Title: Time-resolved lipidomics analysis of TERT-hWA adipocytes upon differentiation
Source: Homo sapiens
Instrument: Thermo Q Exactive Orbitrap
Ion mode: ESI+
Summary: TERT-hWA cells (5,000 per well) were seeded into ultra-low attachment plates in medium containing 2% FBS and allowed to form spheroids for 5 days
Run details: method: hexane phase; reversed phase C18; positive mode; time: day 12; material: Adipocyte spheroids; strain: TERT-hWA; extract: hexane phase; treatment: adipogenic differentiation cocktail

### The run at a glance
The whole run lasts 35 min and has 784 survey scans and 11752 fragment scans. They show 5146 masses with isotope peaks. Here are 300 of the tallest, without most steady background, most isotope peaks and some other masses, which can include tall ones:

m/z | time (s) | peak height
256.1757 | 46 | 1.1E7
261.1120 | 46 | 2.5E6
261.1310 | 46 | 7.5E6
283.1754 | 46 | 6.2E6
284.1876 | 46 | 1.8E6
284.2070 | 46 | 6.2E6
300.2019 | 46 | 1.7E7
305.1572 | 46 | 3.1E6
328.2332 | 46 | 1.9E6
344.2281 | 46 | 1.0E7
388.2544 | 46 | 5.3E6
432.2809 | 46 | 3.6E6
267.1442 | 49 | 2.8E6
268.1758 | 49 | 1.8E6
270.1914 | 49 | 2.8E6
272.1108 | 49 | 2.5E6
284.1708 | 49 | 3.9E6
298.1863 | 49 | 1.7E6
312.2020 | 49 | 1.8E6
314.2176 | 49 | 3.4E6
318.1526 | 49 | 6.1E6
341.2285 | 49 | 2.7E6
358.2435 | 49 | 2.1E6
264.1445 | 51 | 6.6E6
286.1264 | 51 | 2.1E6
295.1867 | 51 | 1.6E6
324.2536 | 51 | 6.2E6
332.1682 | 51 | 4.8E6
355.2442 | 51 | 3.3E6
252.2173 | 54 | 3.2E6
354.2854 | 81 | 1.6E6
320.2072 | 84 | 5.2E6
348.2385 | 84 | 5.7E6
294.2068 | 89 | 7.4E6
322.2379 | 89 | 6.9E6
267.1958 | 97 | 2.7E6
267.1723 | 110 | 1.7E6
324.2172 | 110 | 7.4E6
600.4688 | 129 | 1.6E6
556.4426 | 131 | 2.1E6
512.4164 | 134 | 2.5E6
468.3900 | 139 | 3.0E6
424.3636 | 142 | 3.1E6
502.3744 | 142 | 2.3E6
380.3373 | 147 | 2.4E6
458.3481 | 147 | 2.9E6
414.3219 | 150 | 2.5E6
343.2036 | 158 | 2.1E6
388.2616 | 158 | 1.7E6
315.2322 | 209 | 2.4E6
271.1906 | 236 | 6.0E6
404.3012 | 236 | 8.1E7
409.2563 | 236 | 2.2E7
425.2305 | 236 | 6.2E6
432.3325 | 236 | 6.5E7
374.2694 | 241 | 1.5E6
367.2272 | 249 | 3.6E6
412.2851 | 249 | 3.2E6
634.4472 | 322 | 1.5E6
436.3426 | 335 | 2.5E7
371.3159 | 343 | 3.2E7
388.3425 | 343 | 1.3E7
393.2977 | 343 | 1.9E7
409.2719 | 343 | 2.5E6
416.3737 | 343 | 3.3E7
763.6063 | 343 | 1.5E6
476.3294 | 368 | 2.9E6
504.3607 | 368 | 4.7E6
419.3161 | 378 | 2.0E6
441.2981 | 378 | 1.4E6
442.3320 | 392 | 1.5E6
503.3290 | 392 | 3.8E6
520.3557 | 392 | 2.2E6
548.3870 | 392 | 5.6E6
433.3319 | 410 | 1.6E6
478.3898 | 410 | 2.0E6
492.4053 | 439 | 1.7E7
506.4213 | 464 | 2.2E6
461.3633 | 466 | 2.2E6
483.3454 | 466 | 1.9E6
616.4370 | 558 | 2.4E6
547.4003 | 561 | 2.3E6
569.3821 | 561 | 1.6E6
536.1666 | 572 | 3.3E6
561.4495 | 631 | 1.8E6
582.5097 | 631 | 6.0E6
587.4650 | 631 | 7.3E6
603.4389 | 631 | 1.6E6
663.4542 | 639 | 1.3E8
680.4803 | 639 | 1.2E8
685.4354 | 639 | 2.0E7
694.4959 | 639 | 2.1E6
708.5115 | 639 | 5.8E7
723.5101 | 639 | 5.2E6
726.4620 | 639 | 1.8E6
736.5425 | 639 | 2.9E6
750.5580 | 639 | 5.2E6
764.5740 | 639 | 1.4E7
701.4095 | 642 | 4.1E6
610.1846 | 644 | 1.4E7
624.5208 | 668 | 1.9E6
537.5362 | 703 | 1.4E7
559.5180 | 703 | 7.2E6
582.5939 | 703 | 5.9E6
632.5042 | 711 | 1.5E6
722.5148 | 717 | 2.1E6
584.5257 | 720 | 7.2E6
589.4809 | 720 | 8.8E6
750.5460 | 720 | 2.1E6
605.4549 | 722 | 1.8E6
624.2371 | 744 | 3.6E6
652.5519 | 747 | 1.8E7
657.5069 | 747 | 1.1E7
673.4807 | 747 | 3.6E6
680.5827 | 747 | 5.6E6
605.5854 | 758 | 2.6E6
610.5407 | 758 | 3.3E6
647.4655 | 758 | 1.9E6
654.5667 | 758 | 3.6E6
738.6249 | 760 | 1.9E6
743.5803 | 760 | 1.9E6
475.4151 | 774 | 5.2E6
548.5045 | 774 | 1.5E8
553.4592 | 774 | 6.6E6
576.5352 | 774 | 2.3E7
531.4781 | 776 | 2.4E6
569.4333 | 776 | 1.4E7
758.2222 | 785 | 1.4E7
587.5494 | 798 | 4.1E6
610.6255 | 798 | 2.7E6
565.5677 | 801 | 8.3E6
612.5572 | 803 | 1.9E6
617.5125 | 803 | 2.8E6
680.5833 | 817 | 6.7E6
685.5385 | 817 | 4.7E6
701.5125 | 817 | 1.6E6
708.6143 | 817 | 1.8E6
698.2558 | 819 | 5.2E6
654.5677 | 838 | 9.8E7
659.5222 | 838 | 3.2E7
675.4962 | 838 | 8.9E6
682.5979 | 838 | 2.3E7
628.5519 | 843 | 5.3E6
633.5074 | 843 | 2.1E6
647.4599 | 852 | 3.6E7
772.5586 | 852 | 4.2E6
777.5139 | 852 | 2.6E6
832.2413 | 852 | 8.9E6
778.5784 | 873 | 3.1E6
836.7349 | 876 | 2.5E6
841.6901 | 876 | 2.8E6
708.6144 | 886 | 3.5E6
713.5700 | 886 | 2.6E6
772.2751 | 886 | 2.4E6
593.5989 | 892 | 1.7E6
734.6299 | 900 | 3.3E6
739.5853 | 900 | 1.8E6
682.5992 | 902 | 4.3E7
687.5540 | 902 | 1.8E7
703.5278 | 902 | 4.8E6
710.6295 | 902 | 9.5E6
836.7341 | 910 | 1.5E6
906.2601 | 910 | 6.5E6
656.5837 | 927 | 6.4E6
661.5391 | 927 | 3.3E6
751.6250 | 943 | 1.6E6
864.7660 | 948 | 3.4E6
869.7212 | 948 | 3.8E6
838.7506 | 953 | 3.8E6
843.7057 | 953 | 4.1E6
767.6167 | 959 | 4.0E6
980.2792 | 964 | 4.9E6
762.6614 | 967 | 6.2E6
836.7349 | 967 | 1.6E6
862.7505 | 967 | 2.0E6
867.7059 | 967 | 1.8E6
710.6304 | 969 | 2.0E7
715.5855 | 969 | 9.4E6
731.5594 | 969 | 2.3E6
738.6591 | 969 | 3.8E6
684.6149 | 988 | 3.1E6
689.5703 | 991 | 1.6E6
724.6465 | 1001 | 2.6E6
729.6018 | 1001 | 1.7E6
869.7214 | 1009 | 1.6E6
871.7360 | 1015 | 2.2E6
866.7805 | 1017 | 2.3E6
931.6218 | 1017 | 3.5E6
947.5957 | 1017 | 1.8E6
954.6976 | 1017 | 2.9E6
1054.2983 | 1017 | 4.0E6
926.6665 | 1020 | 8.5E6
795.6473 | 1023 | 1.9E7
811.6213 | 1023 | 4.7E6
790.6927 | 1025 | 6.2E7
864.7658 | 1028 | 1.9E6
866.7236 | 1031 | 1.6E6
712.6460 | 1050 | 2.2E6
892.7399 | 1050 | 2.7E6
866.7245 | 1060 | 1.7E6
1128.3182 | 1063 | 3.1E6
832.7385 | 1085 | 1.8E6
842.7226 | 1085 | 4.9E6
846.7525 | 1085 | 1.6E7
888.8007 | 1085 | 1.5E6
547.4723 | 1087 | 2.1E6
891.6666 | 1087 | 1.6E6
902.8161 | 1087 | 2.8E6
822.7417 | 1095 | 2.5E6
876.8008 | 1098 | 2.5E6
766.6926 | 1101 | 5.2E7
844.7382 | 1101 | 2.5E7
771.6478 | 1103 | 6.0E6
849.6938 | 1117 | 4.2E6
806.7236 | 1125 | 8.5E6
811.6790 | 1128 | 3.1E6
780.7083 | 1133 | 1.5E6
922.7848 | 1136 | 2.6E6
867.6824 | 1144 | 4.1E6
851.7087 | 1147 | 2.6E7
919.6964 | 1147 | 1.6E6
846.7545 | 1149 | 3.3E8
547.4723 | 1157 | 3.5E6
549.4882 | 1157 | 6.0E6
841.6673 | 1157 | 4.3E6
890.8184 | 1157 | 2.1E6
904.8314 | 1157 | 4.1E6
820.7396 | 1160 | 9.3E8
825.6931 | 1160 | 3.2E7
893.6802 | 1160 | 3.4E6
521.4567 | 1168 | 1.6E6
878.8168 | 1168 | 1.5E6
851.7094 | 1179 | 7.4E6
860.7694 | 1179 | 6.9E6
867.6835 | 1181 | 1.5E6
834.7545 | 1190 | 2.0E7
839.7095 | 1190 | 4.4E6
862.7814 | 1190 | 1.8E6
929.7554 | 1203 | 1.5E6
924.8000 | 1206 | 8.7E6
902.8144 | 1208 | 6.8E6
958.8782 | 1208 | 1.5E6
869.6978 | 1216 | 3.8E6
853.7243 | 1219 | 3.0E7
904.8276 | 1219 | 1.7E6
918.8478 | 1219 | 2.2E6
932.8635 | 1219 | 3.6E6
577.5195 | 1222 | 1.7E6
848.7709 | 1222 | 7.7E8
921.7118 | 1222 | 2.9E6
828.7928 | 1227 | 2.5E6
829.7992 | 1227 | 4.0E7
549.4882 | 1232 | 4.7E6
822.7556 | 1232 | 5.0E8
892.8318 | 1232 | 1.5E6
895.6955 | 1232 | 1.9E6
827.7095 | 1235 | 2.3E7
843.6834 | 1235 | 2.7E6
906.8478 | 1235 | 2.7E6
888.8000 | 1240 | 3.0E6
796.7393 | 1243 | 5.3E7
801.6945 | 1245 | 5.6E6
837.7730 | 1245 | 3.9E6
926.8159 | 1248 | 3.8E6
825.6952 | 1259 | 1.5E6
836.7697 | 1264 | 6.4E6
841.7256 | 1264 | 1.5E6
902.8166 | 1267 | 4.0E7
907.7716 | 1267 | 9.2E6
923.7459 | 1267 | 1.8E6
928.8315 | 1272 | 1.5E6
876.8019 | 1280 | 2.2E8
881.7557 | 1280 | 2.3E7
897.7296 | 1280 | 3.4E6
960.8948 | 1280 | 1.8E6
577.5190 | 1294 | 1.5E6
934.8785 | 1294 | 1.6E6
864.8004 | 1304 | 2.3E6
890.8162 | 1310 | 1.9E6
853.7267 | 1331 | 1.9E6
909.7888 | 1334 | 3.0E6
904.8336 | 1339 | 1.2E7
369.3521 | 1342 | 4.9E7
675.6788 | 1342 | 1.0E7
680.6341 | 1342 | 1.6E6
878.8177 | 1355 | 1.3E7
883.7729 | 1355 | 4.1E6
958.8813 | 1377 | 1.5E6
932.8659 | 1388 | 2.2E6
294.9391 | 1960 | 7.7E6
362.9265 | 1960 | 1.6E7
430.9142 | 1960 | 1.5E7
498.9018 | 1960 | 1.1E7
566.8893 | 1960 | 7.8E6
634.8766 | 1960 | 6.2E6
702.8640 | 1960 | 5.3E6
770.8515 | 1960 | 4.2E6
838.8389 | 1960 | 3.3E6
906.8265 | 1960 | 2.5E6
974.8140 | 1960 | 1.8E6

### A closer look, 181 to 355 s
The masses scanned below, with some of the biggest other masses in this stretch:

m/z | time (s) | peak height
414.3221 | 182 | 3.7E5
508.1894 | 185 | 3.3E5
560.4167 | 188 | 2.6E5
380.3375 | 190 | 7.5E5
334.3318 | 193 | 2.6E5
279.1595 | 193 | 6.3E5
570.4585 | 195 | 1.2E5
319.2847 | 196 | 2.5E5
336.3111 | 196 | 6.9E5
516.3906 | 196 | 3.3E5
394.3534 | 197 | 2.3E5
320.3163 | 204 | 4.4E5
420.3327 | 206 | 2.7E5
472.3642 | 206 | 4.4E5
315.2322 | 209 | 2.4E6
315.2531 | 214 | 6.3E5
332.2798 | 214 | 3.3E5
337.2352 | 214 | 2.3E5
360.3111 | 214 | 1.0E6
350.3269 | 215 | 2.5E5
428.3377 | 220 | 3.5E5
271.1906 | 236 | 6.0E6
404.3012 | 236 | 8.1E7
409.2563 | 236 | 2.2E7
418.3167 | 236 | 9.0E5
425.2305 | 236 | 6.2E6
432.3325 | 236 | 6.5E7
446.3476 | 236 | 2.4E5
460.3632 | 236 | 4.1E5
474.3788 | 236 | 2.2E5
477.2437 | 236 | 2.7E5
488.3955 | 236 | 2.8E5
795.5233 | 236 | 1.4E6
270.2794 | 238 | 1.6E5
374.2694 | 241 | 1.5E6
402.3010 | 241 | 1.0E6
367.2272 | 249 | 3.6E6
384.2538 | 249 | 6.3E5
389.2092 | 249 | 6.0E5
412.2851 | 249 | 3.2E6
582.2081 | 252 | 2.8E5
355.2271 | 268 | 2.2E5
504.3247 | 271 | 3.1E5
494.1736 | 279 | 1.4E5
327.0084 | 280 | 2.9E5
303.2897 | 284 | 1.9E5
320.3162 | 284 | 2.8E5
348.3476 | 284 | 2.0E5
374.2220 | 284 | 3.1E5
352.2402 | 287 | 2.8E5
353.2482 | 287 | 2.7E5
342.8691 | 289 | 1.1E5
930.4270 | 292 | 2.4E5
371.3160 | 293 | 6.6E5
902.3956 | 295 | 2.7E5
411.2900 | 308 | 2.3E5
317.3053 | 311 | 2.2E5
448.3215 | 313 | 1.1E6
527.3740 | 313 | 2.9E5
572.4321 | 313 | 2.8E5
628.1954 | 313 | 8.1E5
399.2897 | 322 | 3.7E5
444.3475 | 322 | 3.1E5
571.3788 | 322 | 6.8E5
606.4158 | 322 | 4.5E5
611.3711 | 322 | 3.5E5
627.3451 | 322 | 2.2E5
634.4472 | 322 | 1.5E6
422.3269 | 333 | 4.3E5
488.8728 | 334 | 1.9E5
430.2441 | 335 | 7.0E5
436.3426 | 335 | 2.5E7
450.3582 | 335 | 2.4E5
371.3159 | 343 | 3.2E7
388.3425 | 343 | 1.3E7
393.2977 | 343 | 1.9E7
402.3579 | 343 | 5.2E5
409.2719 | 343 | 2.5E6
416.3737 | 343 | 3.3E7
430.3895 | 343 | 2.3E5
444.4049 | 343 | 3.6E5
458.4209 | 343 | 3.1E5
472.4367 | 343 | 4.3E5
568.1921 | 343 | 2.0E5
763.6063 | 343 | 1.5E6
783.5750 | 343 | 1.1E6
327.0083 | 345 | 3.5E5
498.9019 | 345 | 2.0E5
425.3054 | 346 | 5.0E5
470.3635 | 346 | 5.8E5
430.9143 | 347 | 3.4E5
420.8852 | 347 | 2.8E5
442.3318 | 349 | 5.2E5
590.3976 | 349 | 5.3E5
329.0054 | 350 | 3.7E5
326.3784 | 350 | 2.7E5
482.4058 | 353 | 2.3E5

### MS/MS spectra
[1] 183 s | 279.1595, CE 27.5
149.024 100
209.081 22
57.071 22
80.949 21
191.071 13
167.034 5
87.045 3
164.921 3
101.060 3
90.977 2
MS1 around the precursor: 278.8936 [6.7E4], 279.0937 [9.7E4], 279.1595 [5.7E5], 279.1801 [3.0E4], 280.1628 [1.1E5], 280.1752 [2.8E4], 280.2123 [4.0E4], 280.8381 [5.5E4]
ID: Ion C16H23O4+, likely [M+H]+ of C16H22O4; structure open. Confidence 0.95. Class: Benzene and substituted derivatives.
Assigned peaks:
  209.081: C11H13O4+ loss of C5H10
  191.071: C11H11O3+ loss of C5H12O
  167.034: C8H7O4+
  149.024: C8H5O3+
  57.071: C4H9+
Structure candidates for C16H22O4 [M+H]+, most likely first:
  2-O-pentan-2-yl 1-O-propyl benzene-1,2-dicarboxylate, CCCOC(=O)c1ccccc1C(=O)OC(C)CCC 6%
  Dibutyl phthalate, CCCCOC(=O)c1ccccc1C(=O)OCCCC 4%
  Diisobutyl phthalate, CC(C)COC(=O)c1ccccc1C(=O)OCC(C)C 3%
  something else 87%

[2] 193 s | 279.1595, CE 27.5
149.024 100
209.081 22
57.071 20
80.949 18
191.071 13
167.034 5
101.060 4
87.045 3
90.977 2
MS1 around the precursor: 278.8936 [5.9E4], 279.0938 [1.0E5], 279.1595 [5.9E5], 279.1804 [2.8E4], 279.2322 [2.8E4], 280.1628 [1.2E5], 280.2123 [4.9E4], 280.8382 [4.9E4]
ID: Ion C16H23O4+, likely [M+H]+ of C16H22O4; structure open. Confidence 0.95. Class: Benzene and substituted derivatives.
Assigned peaks:
  209.081: C11H13O4+ loss of C5H10
  191.071: C11H11O3+ loss of C5H12O
  167.034: C8H7O4+
  149.024: C8H5O3+
  57.071: C4H9+
Structure candidates for C16H22O4 [M+H]+, most likely first:
  2-O-pentan-2-yl 1-O-propyl benzene-1,2-dicarboxylate, CCCOC(=O)c1ccccc1C(=O)OC(C)CCC 6%
  Dibutyl phthalate, CCCCOC(=O)c1ccccc1C(=O)OCCCC 4%
  Diisobutyl phthalate, CC(C)COC(=O)c1ccccc1C(=O)OCC(C)C 3%
  something else 87%

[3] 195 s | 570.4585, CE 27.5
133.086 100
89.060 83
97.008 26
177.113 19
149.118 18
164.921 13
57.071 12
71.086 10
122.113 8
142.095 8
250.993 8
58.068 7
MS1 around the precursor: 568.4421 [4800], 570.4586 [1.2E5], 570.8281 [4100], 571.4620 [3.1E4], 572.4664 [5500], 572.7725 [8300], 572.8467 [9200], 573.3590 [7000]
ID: Ion C29H64NO9+, likely [M+NH4]+ of C29H60O9; structure open. Confidence 0.90. Class: Organooxygen compounds.
Assigned peaks:
  177.113: C8H17O4+
  149.118: C7H17O3+
  133.086: C6H13O3+
  89.060: C4H9O2+
  71.086: C5H11+
  57.071: C4H9+
Structure candidates for C29H60O9 [M+NH4]+, most likely first:
  CCCCCCCCCCCCCOCCOCCOCCOCCOCCOCCOCCOCCO 18%
  CCCCCCCCCCCC(C)OCCOCCOCCOCCOCCOCCOCCOCCO 10%
  CCCCCCCCCCOCCOCCOCCOCCOCCOCCOCCOCCOC(C)C 5%
  CC(C)CCCCCCCCCCOCCOCCOCCOCCOCCOCCOCCOCCO 3%
  something else 64%

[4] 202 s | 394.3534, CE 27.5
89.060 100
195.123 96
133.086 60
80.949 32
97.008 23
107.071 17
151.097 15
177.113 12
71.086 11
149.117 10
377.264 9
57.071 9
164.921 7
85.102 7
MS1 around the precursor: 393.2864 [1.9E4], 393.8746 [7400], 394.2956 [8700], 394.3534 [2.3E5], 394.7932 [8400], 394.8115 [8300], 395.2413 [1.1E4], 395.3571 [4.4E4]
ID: Ion C21H48NO5+, likely [M+NH4]+ of C21H44O5; structure open. Confidence 0.93. Class: Organooxygen compounds.
Assigned peaks:
  195.123: C8H19O5+
  151.097: C6H15O4+
  149.117: C7H17O3+
  107.071: C4H11O3+
  85.102: C6H13+
  71.086: C5H11+
  57.071: C4H9+

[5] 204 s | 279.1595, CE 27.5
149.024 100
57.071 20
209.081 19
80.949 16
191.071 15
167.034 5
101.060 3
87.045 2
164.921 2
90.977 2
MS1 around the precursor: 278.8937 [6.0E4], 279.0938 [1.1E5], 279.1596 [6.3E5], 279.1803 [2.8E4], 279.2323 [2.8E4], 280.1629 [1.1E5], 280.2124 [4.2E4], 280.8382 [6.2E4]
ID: Ion C16H23O4+, likely [M+H]+ of C16H22O4; structure open. Confidence 0.96. Class: Benzene and substituted derivatives.
Assigned peaks:
  209.081: C11H13O4+ loss of C5H10
  191.071: C11H11O3+ loss of C5H12O
  167.034: C8H7O4+
  149.024: C8H5O3+
  57.071: C4H9+
Structure candidates for C16H22O4 [M+H]+, most likely first:
  2-O-pentan-2-yl 1-O-propyl benzene-1,2-dicarboxylate, CCCOC(=O)c1ccccc1C(=O)OC(C)CCC 6%
  Dibutyl phthalate, CCCCOC(=O)c1ccccc1C(=O)OCCCC 4%
  Diisobutyl phthalate, CC(C)COC(=O)c1ccccc1C(=O)OCC(C)C 3%
  something else 87%

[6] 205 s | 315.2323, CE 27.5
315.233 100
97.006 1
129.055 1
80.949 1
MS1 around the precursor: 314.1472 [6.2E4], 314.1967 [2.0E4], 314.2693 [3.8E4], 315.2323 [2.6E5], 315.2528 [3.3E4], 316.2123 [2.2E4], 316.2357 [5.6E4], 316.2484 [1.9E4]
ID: Composition C21H31O2+; not identified further. A better scan would help confirm this.

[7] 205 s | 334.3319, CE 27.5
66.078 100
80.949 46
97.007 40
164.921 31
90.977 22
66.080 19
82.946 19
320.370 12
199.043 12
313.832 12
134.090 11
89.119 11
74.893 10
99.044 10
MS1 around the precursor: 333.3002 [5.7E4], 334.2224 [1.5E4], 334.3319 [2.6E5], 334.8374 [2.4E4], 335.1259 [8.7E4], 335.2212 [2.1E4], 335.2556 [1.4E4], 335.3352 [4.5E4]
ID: Low-mass fragments fit 99.044 C5H7O2+. No confident formula. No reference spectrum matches.

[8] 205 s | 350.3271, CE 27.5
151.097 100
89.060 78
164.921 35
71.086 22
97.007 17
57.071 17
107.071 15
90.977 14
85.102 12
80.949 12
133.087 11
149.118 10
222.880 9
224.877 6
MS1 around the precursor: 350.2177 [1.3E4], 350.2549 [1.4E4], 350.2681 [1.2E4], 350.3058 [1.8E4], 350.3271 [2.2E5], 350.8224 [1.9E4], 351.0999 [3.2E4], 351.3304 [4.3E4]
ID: Ion C19H44NO4+, likely [M+NH4]+ of C19H40O4; structure open. Confidence 0.93. Class: Organooxygen compounds.
Assigned peaks:
  151.097: C6H15O4+
  149.118: C7H17O3+
  107.071: C4H11O3+
  85.102: C6H13+
  71.086: C5H11+
  57.071: C4H9+
Structure candidates for C19H40O4 [M+NH4]+, most likely first:
  2-[2-(2-tridecoxyethoxy)ethoxy]ethanol, CCCCCCCCCCCCCOCCOCCOCCO 49%
  2-[2-(2-tridecan-2-yloxyethoxy)ethoxy]ethanol, CCCCCCCCCCCC(C)OCCOCCOCCO 5%
  something else 46%

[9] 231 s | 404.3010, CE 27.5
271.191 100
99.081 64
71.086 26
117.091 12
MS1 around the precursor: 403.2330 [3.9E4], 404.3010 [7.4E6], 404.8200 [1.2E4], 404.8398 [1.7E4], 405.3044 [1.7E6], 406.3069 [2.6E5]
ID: Composition C21H42NO6+; not identified further. Confidence 1.00.
Assigned peaks:
  271.191: C15H27O4+
  117.091: C6H13O2+
  99.081: C6H11O+
  71.086: C5H11+

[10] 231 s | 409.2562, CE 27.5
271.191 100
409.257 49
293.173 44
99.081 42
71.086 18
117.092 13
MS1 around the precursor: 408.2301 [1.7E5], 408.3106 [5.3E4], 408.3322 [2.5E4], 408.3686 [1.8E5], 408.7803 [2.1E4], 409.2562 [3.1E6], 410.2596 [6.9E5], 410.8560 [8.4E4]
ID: Comes out with scan 9, and together they fit one molecule, C21H38O6, as [M+NH4]+ there and [M+Na]+ here. Likely Tricaproin (C6:0), CCCCCC(=O)OCC(COC(=O)CCCCC)OC(=O)CCCCC (C21H38O6, [M+Na]+). Confidence 0.71. Class: Glycerolipids.
Assigned peaks:
  409.257: C21H38NaO6+ precursor
  293.173: C15H26NaO4+
  271.191: C15H27O4+
  117.092: C6H13O2+ (*OC(=O)CCCCC)
  99.081: C6H11O+ (*C(=O)CCCCC)
  71.086: C5H11+ (*CCCCC)
Structure candidates for C21H38O6 [M+Na]+, most likely first:
  Tricaproin (C6:0), CCCCCC(=O)OCC(COC(=O)CCCCC)OC(=O)CCCCC 71%
  2,3-bis(2-methylpentanoyloxy)propyl 2-methylpentanoate, CCCC(C)C(=O)OCC(COC(=O)C(C)CCC)OC(=O)C(C)CCC 4%
  2,3-bis(2-ethylbutanoyloxy)propyl 2-ethylbutanoate, CCC(CC)C(=O)OCC(COC(=O)C(CC)CC)OC(=O)C(CC)CC 4%
  something else 21%

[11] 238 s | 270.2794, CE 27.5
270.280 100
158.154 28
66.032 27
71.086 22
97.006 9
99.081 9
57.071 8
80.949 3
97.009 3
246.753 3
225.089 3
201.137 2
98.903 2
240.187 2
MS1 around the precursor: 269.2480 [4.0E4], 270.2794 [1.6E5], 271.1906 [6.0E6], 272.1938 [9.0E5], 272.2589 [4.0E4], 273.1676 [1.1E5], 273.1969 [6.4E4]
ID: Composition C17H36NO+; not identified further. Confidence 0.99.
Assigned peaks:
  270.280: C17H36NO+ precursor
  158.154: C9H20NO+
  99.081: C6H11O+
  71.086: C5H11+
  57.071: C4H9+

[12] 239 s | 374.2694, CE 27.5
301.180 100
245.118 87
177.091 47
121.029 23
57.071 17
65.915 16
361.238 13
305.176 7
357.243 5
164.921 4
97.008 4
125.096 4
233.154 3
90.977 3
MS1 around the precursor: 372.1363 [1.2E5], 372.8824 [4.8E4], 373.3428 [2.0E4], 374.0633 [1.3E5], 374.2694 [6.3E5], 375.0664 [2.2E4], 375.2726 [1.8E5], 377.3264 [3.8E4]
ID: Ion C23H36NO3+, likely [M+NH4]+ of C23H32O3; structure open. Confidence 0.71.
Assigned peaks:
  357.243: C23H33O3+ loss of NH3
  301.180: C19H25O3+ loss of C4H11N
  245.118: C15H17O3+
  177.091: C11H13O2+
  121.029: C7H5O2+
  57.071: C4H9+

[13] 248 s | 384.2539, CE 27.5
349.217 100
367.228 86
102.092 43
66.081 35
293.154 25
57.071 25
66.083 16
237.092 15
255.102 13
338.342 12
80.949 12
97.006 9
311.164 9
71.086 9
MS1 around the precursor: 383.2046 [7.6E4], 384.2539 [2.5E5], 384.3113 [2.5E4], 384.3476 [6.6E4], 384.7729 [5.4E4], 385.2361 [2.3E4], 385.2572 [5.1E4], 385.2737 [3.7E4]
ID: Composition C24H34NO3+; not identified further. Confidence 1.00.
Assigned peaks:
  367.228: C24H31O3+ loss of NH3
  349.217: C24H29O2+ loss of H2O + NH3
  255.102: C16H15O3+
  71.086: C5H11+
  57.071: C4H9+

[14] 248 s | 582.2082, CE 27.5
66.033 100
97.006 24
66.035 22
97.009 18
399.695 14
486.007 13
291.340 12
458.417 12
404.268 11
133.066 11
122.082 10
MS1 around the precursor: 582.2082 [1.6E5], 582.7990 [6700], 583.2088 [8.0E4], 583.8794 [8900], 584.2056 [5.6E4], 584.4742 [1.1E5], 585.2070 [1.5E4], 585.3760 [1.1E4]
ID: Low-mass fragments fit 122.082 C4H12NO3+, 66.035 C4H4N+. No confident formula. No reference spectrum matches.

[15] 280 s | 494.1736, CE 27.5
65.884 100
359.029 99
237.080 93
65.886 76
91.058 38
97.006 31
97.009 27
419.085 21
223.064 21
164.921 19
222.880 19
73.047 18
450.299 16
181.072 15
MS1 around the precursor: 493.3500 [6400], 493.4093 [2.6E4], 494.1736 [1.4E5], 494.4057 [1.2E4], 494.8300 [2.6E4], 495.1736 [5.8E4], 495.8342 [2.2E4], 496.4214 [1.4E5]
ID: Reads as siloxane background ion. A better scan would help confirm this. Confidence 0.93.

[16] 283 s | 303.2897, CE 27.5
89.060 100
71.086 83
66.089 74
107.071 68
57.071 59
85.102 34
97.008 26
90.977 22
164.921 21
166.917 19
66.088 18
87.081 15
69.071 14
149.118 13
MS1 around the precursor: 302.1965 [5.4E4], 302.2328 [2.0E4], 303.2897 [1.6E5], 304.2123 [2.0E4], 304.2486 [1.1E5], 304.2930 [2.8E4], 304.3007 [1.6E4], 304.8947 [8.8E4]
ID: Ion C18H39O3+, likely [M+H]+ of C18H38O3; structure open. Confidence 0.97. Class: Organooxygen compounds.
Assigned peaks:
  149.118: C7H17O3+
  107.071: C4H11O3+
  87.081: C5H11O+
  85.102: C6H13+
  71.086: C5H11+
  69.071: C5H9+
  57.071: C4H9+
Structure candidates for C18H38O3 [M+H]+, most likely first:
  2-(2-tetradecoxyethoxy)ethanol, CCCCCCCCCCCCCCOCCOCCO 49%
  something else 51%

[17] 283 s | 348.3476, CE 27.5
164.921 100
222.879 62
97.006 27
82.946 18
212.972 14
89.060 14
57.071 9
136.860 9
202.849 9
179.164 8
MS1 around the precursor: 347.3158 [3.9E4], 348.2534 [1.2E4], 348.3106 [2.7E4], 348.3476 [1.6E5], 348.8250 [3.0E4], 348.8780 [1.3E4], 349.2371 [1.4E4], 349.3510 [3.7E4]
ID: Low-mass fragments fit 89.060 C4H9O2+, 57.071 C4H9+. No confident formula. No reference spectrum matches.

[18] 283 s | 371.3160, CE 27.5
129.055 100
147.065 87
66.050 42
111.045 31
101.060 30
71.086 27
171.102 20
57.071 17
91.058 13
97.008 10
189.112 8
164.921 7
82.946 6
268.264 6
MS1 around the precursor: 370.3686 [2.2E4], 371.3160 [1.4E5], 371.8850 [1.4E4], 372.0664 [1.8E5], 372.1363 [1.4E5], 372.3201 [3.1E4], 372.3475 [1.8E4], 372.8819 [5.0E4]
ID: [M+H]+ of C22H42O4; best candidate, uncertain: Di(2-ethylhexyl) adipate, CCCCC(CC)COC(=O)CCCCC(=O)OCC(CC)CCCC. Confidence 0.66. Class: Fatty Acyls.
Assigned peaks:
  189.112: C9H17O4+
  171.102: C9H15O3+
  147.065: C6H11O4+
  129.055: C6H9O3+
  111.045: C6H7O2+
  101.060: C5H9O2+
  71.086: C5H11+
  57.071: C4H9+
Structure candidates for C22H42O4 [M+H]+, most likely first:
  Di(2-ethylhexyl) adipate, CCCCC(CC)COC(=O)CCCCC(=O)OCC(CC)CCCC 66%
  Dioctyl adipate, CCCCCCCCOC(=O)CCCCC(=O)OCCCCCCCC 8%
  something else 26%

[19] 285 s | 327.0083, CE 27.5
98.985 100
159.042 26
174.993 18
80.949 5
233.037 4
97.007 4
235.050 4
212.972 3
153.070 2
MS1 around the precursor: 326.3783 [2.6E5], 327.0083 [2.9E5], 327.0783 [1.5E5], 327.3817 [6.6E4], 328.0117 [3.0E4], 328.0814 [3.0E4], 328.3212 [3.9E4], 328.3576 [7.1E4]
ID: Best ion formula, uncertain: C9H19Cl3O4P+.

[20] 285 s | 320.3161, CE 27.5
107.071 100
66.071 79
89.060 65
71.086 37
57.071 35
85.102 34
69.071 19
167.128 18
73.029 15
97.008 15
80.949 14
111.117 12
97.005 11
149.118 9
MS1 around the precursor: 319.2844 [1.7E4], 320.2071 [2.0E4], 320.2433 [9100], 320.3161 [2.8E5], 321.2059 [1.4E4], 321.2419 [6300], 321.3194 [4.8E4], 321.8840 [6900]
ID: Appears at about the same time as scan 16, and the two masses fit one molecule, C18H38O3, as [M+H]+ there and [M+NH4]+ here. Tentatively 2-(2-tetradecoxyethoxy)ethanol, CCCCCCCCCCCCCCOCCOCCO or a related isomer (C18H38O3, [M+NH4]+). Confidence 0.53.
Assigned peaks:
  149.118: C7H17O3+
  111.117: C8H15+
  107.071: C4H11O3+
  85.102: C6H13+
  73.029: C3H5O2+
  71.086: C5H11+
  69.071: C5H9+
  57.071: C4H9+

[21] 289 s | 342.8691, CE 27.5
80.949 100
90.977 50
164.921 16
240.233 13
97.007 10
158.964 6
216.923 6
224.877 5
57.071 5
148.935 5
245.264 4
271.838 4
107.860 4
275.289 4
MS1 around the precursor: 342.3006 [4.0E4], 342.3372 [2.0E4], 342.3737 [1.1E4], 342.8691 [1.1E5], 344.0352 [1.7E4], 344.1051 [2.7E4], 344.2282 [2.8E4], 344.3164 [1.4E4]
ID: Reads as inorganic or metal-containing ion. Confidence 0.80.

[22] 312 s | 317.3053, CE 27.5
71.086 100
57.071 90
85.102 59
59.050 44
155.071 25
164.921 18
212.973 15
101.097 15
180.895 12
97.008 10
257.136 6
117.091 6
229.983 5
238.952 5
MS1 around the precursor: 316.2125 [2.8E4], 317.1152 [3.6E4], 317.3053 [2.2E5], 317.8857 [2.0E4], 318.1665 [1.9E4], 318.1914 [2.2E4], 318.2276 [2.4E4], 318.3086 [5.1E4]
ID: Ion C19H41O3+, likely [M+H]+ of C19H40O3; structure open. Confidence 0.97. Class: Organooxygen compounds.
Assigned peaks:
  117.091: C6H13O2+
  101.097: C6H13O+
  85.102: C6H13+
  71.086: C5H11+
  59.050: C3H7O+
  57.071: C4H9+

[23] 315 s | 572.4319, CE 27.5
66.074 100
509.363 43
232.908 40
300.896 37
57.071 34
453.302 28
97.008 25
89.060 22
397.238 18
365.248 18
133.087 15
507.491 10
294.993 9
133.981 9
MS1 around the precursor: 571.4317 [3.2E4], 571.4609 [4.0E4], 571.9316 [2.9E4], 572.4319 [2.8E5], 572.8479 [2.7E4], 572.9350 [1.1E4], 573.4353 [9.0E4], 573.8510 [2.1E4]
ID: Ion C35H58NO5+, likely [M+NH4]+ of C35H54O5; structure open. Much of the strong signal is not assigned to this ion.

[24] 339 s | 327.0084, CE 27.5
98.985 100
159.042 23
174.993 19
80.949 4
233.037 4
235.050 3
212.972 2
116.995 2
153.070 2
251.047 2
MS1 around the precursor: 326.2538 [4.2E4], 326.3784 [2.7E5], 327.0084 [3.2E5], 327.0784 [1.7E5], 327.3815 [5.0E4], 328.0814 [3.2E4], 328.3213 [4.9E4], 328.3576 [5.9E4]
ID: Best ion formula, uncertain: C9H19Cl3O4P+.

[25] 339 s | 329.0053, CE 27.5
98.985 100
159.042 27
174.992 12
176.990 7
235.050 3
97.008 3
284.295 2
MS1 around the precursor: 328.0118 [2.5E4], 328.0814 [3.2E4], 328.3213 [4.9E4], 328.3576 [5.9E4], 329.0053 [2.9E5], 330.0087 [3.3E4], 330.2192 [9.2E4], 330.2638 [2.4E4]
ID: Best ion formula, uncertain: C9H19Cl3O4P+. The selected precursor is its M+2 isotope peak.

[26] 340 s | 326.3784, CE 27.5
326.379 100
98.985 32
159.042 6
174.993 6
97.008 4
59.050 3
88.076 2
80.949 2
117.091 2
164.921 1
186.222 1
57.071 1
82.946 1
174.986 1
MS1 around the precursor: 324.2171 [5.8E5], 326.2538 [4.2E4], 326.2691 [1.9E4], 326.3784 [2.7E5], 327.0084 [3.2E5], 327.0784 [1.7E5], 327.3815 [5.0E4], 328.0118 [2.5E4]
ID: Low-mass fragments fit 117.091 C6H13O2+, 88.076 C4H10NO+, 59.050 C3H7O+. No confident formula. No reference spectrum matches.

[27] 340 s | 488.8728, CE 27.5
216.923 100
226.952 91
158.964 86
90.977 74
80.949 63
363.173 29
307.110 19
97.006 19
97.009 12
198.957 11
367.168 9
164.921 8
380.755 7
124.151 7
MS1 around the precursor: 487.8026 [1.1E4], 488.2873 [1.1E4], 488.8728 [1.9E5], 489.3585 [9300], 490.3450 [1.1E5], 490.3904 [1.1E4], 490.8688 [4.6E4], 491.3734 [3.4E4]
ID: Reads as inorganic or metal-containing ion. Confidence 0.80.

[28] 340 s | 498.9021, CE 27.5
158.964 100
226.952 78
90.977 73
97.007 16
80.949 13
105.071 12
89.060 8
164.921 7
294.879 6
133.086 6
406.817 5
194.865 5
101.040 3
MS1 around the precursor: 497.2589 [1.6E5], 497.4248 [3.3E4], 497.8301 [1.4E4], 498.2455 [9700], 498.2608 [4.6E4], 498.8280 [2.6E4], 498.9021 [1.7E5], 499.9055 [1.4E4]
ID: Reads as salt cluster ion. Confidence 0.96.

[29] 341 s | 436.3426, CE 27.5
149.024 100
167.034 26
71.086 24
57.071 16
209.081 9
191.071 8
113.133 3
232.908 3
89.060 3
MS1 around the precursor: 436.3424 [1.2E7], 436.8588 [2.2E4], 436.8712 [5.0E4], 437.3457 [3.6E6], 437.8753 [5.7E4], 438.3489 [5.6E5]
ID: Ion C26H46NO4+, likely [M+NH4]+ of C26H42O4; structure open. Confidence 0.91. Class: Benzene and substituted derivatives.
Assigned peaks:
  209.081: C11H13O4+
  191.071: C11H11O3+
  167.034: C8H7O4+
  149.024: C8H5O3+
  71.086: C5H11+
  57.071: C4H9+
Structure candidates for C26H42O4 [M+NH4]+, most likely first:
  Dinonyl phthalate, CCCCCCCCCOC(=O)c1ccccc1C(=O)OCCCCCCCCC 11%
  Octyl decyl phthalate, CCCCCCCCCCOC(=O)c1ccccc1C(=O)OCCCCCCCC 5%
  1-O-heptyl 2-O-undecyl benzene-1,2-dicarboxylate, CCCCCCCCCCCOC(=O)c1ccccc1C(=O)OCCCCCCC 4%
  bis(2-ethylheptyl) benzene-1,2-dicarboxylate, CCCCCC(CC)COC(=O)c1ccccc1C(=O)OCC(CC)CCCCC 3%
  something else 77%

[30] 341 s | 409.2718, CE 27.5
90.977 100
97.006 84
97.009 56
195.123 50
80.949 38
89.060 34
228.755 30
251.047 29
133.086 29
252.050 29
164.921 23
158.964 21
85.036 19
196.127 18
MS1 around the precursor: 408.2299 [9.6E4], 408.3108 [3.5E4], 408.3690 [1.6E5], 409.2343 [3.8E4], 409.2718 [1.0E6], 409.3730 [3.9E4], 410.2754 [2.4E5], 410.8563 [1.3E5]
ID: Composition C22H42KO4+; not identified further. This ion alone may not settle the call. Much of the strong signal is not assigned to this ion.

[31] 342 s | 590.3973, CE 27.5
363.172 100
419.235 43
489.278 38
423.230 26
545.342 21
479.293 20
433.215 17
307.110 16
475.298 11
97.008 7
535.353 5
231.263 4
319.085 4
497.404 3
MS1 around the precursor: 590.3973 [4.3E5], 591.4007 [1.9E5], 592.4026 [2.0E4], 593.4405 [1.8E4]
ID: Neutral losses: C2H7N to 545.342. Ranked ion formulas (unconfirmed): C34H57NO5P+ 0.45. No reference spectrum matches.

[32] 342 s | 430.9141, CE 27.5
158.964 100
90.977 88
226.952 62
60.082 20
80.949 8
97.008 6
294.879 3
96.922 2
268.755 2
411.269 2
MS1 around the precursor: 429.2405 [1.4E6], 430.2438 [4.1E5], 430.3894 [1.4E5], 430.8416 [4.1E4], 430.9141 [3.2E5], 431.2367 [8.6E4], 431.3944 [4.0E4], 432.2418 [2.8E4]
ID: Reads as salt cluster ion. Confidence 0.84.

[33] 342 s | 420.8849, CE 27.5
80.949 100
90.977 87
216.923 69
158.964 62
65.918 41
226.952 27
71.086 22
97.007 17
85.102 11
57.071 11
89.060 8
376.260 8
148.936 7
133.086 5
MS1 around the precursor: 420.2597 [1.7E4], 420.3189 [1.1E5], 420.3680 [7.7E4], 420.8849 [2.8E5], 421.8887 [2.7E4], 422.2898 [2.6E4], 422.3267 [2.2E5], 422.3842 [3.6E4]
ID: Reads as inorganic or metal-containing ion. Confidence 0.80.

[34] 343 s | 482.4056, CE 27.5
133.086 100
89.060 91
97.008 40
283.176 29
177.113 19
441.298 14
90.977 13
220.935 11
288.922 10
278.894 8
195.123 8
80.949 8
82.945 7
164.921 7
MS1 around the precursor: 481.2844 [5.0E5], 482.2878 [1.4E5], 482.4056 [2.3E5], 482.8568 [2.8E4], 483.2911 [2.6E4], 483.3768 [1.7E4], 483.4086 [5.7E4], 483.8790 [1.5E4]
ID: Ion C25H56NO7+, likely [M+NH4]+ of C25H52O7; structure open. Confidence 0.87. Class: Organooxygen compounds.
Assigned peaks:
  283.176: C12H27O7+
  195.123: C8H19O5+
Structure candidates for C25H52O7 [M+NH4]+, most likely first:
  CCCCCCCCCCCCCOCCOCCOCCOCCOCCOCCO 27%
  CCCCCCCCCCCC(C)OCCOCCOCCOCCOCCOCCO (in silico) 8%
  something else 65%

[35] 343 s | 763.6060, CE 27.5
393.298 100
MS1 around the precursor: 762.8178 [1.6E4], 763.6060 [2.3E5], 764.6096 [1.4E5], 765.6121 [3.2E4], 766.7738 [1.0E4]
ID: Appears at about the same time as scan 30, and together they fit one molecule, C22H42O4, as [M+K]+ there and [2M+Na]+ here. So this ion is probably C44H84NaO8+.
Assigned peaks:
  393.298: C22H42NaO4+

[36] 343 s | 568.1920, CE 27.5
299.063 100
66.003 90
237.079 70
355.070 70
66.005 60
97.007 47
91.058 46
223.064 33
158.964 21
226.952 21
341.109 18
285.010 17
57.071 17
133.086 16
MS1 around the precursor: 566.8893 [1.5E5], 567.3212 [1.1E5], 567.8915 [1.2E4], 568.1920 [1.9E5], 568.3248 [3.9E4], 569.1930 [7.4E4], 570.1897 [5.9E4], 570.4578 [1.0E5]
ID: Low-mass fragments fit 133.086 C6H13O3+, 57.071 C4H9+. No confident formula. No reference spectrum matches.

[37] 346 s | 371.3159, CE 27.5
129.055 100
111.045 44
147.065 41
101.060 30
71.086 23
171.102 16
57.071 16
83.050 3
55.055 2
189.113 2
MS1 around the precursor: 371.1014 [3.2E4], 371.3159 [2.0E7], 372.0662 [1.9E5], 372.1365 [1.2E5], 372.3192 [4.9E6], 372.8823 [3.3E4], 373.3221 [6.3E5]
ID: Comes out with scan 30, and the two masses fit one molecule, C22H42O4, as [M+K]+ there and [M+H]+ here. Neutral formula C22H42O4 ([M+H]+); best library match Di(2-ethylhexyl) adipate, SMILES CCCCC(CC)COC(=O)CCCCC(=O)OCC(CC)CCCC. Compound class: Fatty Acyls.
Assigned peaks:
  147.065: C6H11O4+
  129.055: C6H9O3+
  111.045: C6H7O2+
  101.060: C5H9O2+
  83.050: C5H7O+
  71.086: C5H11+
  57.071: C4H9+ (*CCCC)
  55.055: C4H7+

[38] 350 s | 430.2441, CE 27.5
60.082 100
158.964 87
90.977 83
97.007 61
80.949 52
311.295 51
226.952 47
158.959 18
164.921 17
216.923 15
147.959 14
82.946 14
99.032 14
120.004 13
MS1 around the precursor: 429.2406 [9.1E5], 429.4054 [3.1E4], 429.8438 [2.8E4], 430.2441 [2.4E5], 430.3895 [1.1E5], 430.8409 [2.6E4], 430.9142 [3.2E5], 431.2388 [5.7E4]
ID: Low-mass fragments fit 60.082 C3H10N+. No confident formula. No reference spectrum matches.

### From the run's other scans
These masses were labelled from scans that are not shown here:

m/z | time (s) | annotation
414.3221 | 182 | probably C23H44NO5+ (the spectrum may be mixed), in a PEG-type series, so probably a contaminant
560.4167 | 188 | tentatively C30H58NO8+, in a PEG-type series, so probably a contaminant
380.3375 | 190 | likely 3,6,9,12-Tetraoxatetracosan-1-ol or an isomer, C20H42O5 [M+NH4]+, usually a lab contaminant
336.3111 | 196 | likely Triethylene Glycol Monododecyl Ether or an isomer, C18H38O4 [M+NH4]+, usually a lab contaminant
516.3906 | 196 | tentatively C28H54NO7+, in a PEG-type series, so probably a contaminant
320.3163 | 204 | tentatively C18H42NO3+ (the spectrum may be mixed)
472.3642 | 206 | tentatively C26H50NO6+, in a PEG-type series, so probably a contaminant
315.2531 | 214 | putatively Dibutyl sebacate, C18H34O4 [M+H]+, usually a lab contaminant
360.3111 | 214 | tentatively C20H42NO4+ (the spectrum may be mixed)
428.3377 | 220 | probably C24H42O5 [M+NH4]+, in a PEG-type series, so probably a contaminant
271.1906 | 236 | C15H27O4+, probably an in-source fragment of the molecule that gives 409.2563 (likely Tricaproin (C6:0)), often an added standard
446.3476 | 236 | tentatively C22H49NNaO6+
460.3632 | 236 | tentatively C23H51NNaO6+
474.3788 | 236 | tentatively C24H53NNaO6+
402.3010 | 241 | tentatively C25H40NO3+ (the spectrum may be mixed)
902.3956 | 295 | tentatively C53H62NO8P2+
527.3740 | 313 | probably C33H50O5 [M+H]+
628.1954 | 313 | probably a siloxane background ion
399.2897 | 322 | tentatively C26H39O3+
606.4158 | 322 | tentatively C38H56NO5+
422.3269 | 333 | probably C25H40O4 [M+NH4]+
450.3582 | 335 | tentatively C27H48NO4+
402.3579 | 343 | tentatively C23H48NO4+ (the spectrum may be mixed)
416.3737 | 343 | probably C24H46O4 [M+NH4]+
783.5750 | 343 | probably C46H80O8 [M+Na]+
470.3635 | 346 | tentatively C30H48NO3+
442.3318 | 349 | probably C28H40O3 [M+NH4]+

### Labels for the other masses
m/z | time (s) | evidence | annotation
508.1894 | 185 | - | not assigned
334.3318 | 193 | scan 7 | not assigned
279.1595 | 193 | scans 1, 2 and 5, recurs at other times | probably C16H22O4 [M+H]+ (perhaps background, or a peak's tail)
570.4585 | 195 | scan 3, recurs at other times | probably C29H60O9 [M+NH4]+ (perhaps background, or a peak's tail)
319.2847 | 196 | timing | probably [M+H]+ of the molecule that gives 336.3111 (likely Triethylene Glycol Monododecyl Ether or an isomer), usually a lab contaminant
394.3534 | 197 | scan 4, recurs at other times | probably C21H44O5 [M+NH4]+ (perhaps background, or a peak's tail)
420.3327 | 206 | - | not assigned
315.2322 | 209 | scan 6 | probably C21H31O2+
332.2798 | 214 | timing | probably [M+NH4]+ of the molecule that gives 315.2531 (putatively Dibutyl sebacate), usually a lab contaminant
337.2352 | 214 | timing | probably [M+Na]+ of the molecule that gives 315.2531 (putatively Dibutyl sebacate), usually a lab contaminant
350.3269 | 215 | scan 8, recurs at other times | probably C19H40O4 [M+NH4]+ (perhaps background, or a peak's tail)
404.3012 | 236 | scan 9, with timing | probably [M+NH4]+ of the molecule that gives 409.2563 (likely Tricaproin (C6:0)), often an added standard
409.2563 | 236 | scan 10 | likely Tricaproin (C6:0), C21H38O6 [M+Na]+, often an added standard
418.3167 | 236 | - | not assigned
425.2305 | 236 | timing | probably [M+K]+ of the molecule that gives 409.2563 (likely Tricaproin (C6:0)), often an added standard
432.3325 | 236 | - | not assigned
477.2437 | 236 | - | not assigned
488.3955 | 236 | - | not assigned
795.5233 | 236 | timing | probably [2M+Na]+ of the molecule that gives 409.2563 (likely Tricaproin (C6:0)), often an added standard
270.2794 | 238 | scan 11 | C17H36NO+
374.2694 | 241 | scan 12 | probably C23H32O3 [M+NH4]+
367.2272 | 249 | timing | probably [M+H]+ of the molecule that gives 384.2538 (C24H30O3)
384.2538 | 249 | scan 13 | C24H34NO3+, which with 367.2272 and 389.2092 fits [M+NH4]+ of C24H30O3
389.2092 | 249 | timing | probably [M+Na]+ of the molecule that gives 384.2538 (C24H30O3)
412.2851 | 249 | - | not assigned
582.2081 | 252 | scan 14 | not assigned
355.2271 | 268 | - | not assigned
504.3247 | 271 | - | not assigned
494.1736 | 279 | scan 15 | probably a siloxane background ion
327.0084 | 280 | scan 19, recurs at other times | tentatively C9H19Cl3O4P+ (perhaps background, or a peak's tail)
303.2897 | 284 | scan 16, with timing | probably [M+H]+ of the molecule that gives 320.3162 (tentatively 2-(2-tetradecoxyethoxy)ethanol or an isomer), usually a lab contaminant
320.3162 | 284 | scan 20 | tentatively 2-(2-tetradecoxyethoxy)ethanol or an isomer, C18H38O3 [M+NH4]+, usually a lab contaminant
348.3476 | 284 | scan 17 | not assigned
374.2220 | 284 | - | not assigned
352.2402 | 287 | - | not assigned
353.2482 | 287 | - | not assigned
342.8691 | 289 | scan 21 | probably an inorganic or metal-containing ion
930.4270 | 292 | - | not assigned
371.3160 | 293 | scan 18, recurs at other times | tentatively Di(2-ethylhexyl) adipate, C22H42O4 [M+H]+, usually a lab contaminant (perhaps background, or a peak's tail)
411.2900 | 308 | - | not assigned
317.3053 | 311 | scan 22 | probably C19H40O3 [M+H]+
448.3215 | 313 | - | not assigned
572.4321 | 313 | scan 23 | probably C35H54O5 [M+NH4]+ (the spectrum may be mixed)
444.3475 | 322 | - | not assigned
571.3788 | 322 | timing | probably [M+H-H2O]+ of the molecule that gives 606.4158 (tentatively C38H52O5)
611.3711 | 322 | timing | probably [M+Na]+ of the molecule that gives 606.4158 (tentatively C38H52O5)
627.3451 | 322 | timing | probably [M+K]+ of the molecule that gives 606.4158 (tentatively C38H52O5)
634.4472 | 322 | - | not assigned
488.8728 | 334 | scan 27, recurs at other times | probably an inorganic or metal-containing ion (perhaps background, or a peak's tail)
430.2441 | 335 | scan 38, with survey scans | probably an isotope peak of 429.2408
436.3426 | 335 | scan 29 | probably C26H42O4 [M+NH4]+
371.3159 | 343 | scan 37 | putatively Di(2-ethylhexyl) adipate, C22H42O4 [M+H]+, usually a lab contaminant
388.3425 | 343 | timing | probably [M+NH4]+ of the molecule that gives 371.3159 (putatively Di(2-ethylhexyl) adipate), usually a lab contaminant
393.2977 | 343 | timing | probably [M+Na]+ of the molecule that gives 371.3159 (putatively Di(2-ethylhexyl) adipate), usually a lab contaminant
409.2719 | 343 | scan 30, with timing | probably [M+K]+ of the molecule that gives 371.3159 (putatively Di(2-ethylhexyl) adipate), usually a lab contaminant
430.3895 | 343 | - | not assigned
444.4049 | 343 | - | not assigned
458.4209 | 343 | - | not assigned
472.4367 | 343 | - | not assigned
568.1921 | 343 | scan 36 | not assigned
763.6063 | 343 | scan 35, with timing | probably [2M+Na]+ of the molecule that gives 371.3159 (putatively Di(2-ethylhexyl) adipate), usually a lab contaminant
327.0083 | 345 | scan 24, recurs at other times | tentatively C9H19Cl3O4P+ (perhaps background, or a peak's tail)
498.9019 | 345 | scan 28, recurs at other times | probably a salt cluster ion (perhaps background, or a peak's tail)
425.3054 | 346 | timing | probably [M+H]+ of the molecule that gives 442.3318 (C28H40O3)
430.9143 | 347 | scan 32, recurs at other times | probably a salt cluster ion (perhaps background, or a peak's tail)
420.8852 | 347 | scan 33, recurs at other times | probably an inorganic or metal-containing ion (perhaps background, or a peak's tail)
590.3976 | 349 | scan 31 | not assigned
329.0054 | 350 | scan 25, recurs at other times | perhaps an isotope peak of C9H19Cl3O4P+ (perhaps background, or a peak's tail)
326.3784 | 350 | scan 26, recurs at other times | not assigned (perhaps background, or a peak's tail)
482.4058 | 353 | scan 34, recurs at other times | probably C25H52O7 [M+NH4]+ (perhaps background, or a peak's tail)

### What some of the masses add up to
- At 196 s, 2 masses probably come from one molecule, likely Triethylene Glycol Monododecyl Ether or an isomer (C18H38O4), usually a lab contaminant: 336.3111 [M+NH4]+ and 319.2847 [M+H]+.
- At 214 s, 3 masses probably come from one molecule, putatively Dibutyl sebacate (C18H34O4), usually a lab contaminant: 315.2531 [M+H]+, 337.2352 [M+Na]+ and 332.2798 [M+NH4]+.
- At 236 s, 5 masses probably come from one molecule, likely Tricaproin (C6:0) (C21H38O6), often an added standard: 409.2563 [M+Na]+, 404.3012 [M+NH4]+, 425.2305 [M+K]+, 795.5233 [2M+Na]+ and 271.1906 fragment.
- At 249 s, 3 masses probably come from one molecule, C24H30O3: 384.2538 [M+NH4]+, 367.2272 [M+H]+ and 389.2092 [M+Na]+.
- At 284 s, 2 masses probably come from one molecule, tentatively 2-(2-tetradecoxyethoxy)ethanol or an isomer (C18H38O3), usually a lab contaminant: 320.3162 [M+NH4]+ and 303.2897 [M+H]+.
- At 322 s, 4 masses probably come from one molecule, C38H52O5: 606.4158 [M+NH4]+, 611.3711 [M+Na]+, 627.3451 [M+K]+ and 571.3788 [M+H-H2O]+.
- At 343 s, 5 masses probably come from one molecule, putatively Di(2-ethylhexyl) adipate (C22H42O4), usually a lab contaminant: 371.3159 [M+H]+, 393.2977 [M+Na]+, 388.3425 [M+NH4]+, 409.2719 [M+K]+ and 763.6063 [2M+Na]+.
- At 349 s, 2 masses probably come from one molecule, C28H40O3: 442.3318 [M+NH4]+ and 425.3054 [M+H]+.